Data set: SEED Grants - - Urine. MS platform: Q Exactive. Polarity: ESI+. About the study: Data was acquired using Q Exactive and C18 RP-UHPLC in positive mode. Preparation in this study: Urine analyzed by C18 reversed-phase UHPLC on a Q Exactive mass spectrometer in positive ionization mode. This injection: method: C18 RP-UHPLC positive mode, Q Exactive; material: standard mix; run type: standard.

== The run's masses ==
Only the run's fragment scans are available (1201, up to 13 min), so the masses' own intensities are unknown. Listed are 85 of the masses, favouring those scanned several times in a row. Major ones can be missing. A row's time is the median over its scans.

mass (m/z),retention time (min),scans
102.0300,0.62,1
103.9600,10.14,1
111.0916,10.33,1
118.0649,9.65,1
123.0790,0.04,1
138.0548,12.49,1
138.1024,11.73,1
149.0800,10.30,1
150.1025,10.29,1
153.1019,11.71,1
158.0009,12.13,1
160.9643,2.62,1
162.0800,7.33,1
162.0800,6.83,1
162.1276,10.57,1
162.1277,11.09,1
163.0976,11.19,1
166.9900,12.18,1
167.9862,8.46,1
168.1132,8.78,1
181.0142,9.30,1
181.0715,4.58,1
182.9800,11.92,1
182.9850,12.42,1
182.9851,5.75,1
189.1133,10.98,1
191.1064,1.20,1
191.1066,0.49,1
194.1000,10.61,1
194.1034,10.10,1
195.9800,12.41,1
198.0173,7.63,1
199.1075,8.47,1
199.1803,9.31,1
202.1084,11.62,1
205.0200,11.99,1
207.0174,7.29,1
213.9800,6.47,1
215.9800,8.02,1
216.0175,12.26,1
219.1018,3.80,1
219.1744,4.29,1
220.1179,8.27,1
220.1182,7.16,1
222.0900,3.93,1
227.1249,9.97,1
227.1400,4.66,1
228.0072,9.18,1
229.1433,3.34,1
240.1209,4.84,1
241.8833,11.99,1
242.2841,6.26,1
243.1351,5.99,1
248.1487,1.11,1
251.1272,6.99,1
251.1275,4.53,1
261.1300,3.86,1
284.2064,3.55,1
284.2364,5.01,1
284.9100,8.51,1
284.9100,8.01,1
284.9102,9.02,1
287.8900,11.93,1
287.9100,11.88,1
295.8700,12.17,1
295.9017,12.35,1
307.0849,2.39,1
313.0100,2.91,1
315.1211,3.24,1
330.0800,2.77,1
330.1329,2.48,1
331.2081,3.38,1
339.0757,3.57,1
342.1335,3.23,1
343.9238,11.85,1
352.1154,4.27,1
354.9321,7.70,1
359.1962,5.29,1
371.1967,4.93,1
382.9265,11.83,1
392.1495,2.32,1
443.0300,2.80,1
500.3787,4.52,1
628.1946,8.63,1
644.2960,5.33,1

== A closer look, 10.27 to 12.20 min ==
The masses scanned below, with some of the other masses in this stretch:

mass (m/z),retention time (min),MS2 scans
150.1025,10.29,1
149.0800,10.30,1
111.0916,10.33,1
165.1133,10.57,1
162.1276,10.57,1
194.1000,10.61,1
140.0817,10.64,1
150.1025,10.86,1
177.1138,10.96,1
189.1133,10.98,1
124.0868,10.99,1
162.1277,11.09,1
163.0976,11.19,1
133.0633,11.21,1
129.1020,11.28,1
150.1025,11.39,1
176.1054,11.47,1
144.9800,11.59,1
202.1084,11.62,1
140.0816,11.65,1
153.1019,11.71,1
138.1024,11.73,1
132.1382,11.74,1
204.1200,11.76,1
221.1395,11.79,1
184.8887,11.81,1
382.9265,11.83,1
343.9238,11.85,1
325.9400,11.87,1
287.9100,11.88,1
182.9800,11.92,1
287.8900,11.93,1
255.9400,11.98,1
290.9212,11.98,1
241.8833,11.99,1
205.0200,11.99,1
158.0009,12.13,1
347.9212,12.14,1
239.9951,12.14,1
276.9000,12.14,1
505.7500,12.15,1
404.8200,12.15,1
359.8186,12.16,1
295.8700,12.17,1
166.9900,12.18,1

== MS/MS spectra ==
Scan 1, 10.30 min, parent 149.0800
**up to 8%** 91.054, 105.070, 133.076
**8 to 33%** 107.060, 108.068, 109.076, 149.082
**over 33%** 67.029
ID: Ion C7H9N4+, likely [M+H]+ of C7H8N4; structure open. Estimated probability 0.90.
Peak assignments:
- 67.029 = C3H3N2+ (C4H6N2 lost)
- 107.060 = C6H7N2+ (CH2N2 lost)
- 108.068 = C6H8N2+•
- 109.076 = C6H9N2+ (CN2 lost)
- 149.082 = precursor

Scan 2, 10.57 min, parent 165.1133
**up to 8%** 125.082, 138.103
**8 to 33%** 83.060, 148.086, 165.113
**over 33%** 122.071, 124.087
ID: The ion is C8H13N4+. Estimated probability 1.00.
Peak assignments:
- 83.060 = C4H7N2+ (C4H6N2 lost)
- 122.071 = C6H8N3+ (C2H5N lost)
- 124.087 = C6H10N3+ (C2H3N lost)
- 125.082 = C5H9N4+ (C3H4 lost)
- 138.103 = C7H12N3+ (HCN lost)
- 148.086 = C8H10N3+ (NH3 lost)
- 165.113 = precursor

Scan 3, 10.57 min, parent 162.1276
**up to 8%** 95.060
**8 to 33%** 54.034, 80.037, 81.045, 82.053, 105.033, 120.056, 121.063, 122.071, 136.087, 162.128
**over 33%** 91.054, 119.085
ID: The ion is C11H16N+. Estimated probability 0.96.
Peak assignments:
- 54.034 = C3H4N+
- 91.054 = C7H7+ (C4H9N lost)
- 119.085 = C9H11+ (C2H5N lost)
- 162.128 = precursor
Possible structures for C11H15N [M+H]+ (probability):
- N-ethenyl-1-phenylpropan-2-amine, C=CNC(C)Cc1ccccc1: 21%
- CC(Cc1ccccc1)N1CC1 (in silico): 9%
- something else: 70%

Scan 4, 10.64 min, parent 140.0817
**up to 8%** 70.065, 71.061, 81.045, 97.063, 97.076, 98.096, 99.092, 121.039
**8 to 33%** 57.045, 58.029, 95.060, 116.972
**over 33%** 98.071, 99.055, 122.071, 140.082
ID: The ion is C6H10N3O+. Estimated probability 0.99.
Peak assignments:
- 57.045 = C2H5N2+ (C4H5NO lost)
- 58.029 = C2H4NO+ (C4H6N2 lost)
- 70.065 = C4H8N+ (C2H2N2O lost)
- 71.061 = C3H7N2+ (C3H3NO lost)
- 81.045 = C4H5N2+ (C2H5NO lost)
- 95.060 = C5H7N2+ (CH3NO lost)
- 97.076 = C5H9N2+ (HNCO lost)
- 98.071 = C4H8N3+ (C2H2O lost)
- 99.055 = C4H7N2O+ (C2H3N lost)
- 122.071 = C6H8N3+ (H2O lost)
- 140.082 = precursor

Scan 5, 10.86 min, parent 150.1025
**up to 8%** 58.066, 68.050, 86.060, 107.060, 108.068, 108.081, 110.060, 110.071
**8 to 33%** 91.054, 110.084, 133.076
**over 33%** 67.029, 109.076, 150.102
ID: The ion is C8H12N3+. Estimated probability 1.00.
Peak assignments:
- 58.066 = C3H8N+ (C5H4N2 lost)
- 67.029 = C3H3N2+ (C5H9N lost)
- 68.050 = C4H6N+ (C4H6N2 lost)
- 91.054 = C7H7+ (CH5N3 lost)
- 107.060 = C6H7N2+ (C2H5N lost)
- 108.081 = C7H10N+ (CH2N2 lost)
- 109.076 = C6H9N2+ (C2H3N lost)
- 110.071 = C5H8N3+ (C3H4 lost)
- 133.076 = C8H9N2+ (NH3 lost)
- 150.102 = precursor

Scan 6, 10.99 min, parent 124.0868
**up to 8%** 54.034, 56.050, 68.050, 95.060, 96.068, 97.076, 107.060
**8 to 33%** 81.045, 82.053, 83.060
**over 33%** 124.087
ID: The ion is C6H10N3+. Estimated probability 1.00.
Peak assignments:
- 54.034 = C3H4N+ (C3H6N2 lost)
- 56.050 = C3H6N+ (C3H4N2 lost)
- 68.050 = C4H6N+ (C2H4N2 lost)
- 81.045 = C4H5N2+ (C2H5N lost)
- 83.060 = C4H7N2+ (C2H3N lost)
- 95.060 = C5H7N2+ (CH3N lost)
- 97.076 = C5H9N2+ (HCN lost)
- 107.060 = C6H7N2+ (NH3 lost)
- 124.087 = precursor

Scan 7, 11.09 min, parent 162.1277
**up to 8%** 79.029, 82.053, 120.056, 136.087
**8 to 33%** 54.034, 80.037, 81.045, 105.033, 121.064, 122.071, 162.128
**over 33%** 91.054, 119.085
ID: The ion is C11H16N+. Estimated probability 0.96.
Peak assignments:
- 54.034 = C3H4N+
- 91.054 = C7H7+ (C4H9N lost)
- 119.085 = C9H11+ (C2H5N lost)
- 162.128 = precursor
Possible structures for C11H15N [M+H]+ (probability):
- N-ethenyl-1-phenylpropan-2-amine, C=CNC(C)Cc1ccccc1: 21%
- CC(Cc1ccccc1)N1CC1 (in silico): 9%
- something else: 70%

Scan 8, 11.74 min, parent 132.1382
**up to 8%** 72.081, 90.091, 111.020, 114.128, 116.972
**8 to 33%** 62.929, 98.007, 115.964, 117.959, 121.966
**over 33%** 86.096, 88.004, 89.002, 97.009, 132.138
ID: Ion C7H18NO+, likely [M+H]+ of C7H17NO; structure open. Some main peaks are unassigned, so the spectrum may be mixed.

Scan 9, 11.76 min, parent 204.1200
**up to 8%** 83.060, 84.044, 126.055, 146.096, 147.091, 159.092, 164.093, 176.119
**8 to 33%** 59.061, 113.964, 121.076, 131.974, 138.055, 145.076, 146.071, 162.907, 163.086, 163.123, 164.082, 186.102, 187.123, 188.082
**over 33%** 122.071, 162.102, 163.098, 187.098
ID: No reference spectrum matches. No formula scored well. By mass alone: 122.071 C6H8N3+, 121.076 C7H9N2+.

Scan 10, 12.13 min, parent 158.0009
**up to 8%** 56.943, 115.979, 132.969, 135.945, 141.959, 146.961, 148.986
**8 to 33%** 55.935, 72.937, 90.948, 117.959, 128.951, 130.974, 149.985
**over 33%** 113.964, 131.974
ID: Reads as inorganic or metal-containing ion. Estimated probability 0.80.

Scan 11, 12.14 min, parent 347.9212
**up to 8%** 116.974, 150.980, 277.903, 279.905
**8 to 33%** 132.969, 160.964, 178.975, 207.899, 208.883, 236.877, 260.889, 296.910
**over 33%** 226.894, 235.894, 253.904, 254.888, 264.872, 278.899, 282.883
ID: Reads as inorganic or metal-containing ion. Estimated probability 0.80.

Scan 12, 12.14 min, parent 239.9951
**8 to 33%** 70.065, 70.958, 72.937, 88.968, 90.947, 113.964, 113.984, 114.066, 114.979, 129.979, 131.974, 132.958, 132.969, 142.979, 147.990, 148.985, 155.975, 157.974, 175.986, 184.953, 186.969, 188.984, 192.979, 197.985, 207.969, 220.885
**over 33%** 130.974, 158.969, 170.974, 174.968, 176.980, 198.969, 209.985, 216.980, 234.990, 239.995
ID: Reads as inorganic or metal-containing ion. Estimated probability 0.80.

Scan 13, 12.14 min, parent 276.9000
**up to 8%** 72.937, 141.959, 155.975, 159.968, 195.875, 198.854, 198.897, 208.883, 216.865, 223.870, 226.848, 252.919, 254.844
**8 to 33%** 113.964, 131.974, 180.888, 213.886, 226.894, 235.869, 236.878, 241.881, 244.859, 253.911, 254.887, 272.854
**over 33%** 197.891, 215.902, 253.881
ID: Reads as inorganic or metal-containing ion. Estimated probability 0.80.

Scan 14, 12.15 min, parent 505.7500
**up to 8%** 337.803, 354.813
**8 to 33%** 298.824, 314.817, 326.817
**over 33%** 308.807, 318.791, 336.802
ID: Reads as inorganic or metal-containing ion. Estimated probability 0.80.

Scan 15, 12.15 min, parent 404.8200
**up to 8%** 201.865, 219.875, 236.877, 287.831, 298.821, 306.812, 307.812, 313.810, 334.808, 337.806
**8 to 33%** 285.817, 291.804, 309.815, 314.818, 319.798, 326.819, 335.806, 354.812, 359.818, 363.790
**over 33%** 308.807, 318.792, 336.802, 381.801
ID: Reads as inorganic or metal-containing ion. Estimated probability 0.80.

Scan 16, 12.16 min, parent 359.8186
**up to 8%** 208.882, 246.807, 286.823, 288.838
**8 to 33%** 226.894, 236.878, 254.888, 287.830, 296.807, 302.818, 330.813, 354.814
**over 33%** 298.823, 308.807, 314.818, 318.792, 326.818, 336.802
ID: Reads as inorganic or metal-containing ion. Estimated probability 0.80.

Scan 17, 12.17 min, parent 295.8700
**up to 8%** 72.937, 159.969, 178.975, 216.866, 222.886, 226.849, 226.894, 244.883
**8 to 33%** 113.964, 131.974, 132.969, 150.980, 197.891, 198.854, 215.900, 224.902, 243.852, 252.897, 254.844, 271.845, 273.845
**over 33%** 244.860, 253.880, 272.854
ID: Reads as inorganic or metal-containing ion. Estimated probability 0.80.

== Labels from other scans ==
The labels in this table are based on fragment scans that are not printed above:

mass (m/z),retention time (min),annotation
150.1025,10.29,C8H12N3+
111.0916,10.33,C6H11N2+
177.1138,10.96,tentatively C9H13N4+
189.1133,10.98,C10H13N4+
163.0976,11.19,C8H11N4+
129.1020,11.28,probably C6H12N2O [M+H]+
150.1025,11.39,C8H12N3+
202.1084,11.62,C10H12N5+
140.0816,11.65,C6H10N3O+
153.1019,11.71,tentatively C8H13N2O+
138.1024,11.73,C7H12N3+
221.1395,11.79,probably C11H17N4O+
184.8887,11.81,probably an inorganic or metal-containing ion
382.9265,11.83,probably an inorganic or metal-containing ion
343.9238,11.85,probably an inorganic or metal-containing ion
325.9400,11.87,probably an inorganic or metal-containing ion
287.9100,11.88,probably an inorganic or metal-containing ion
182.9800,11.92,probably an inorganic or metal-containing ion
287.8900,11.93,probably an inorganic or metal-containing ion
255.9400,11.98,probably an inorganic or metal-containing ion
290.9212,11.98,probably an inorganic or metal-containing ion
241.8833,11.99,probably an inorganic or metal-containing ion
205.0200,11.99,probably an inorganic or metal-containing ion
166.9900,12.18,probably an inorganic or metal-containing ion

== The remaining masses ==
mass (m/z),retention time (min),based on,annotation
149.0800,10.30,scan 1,probably C7H8N4 [M+H]+
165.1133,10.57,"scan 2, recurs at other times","C8H13N4+ (perhaps background, or a peak's tail)"
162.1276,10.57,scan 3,C11H16N+
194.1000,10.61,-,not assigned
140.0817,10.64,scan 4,C6H10N3O+
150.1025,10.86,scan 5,C8H12N3+
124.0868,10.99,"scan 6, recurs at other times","C6H10N3+ (perhaps background, or a peak's tail)"
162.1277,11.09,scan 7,C11H16N+
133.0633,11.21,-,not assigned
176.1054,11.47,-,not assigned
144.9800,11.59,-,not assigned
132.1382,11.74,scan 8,probably C7H17NO [M+H]+ (the spectrum may be mixed)
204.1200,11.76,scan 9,not assigned
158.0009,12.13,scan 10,probably an inorganic or metal-containing ion
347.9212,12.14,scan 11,probably an inorganic or metal-containing ion
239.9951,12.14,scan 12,probably an inorganic or metal-containing ion
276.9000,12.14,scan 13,probably an inorganic or metal-containing ion
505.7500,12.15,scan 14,probably an inorganic or metal-containing ion
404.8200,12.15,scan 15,probably an inorganic or metal-containing ion
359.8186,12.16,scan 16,probably an inorganic or metal-containing ion
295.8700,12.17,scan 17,probably an inorganic or metal-containing ion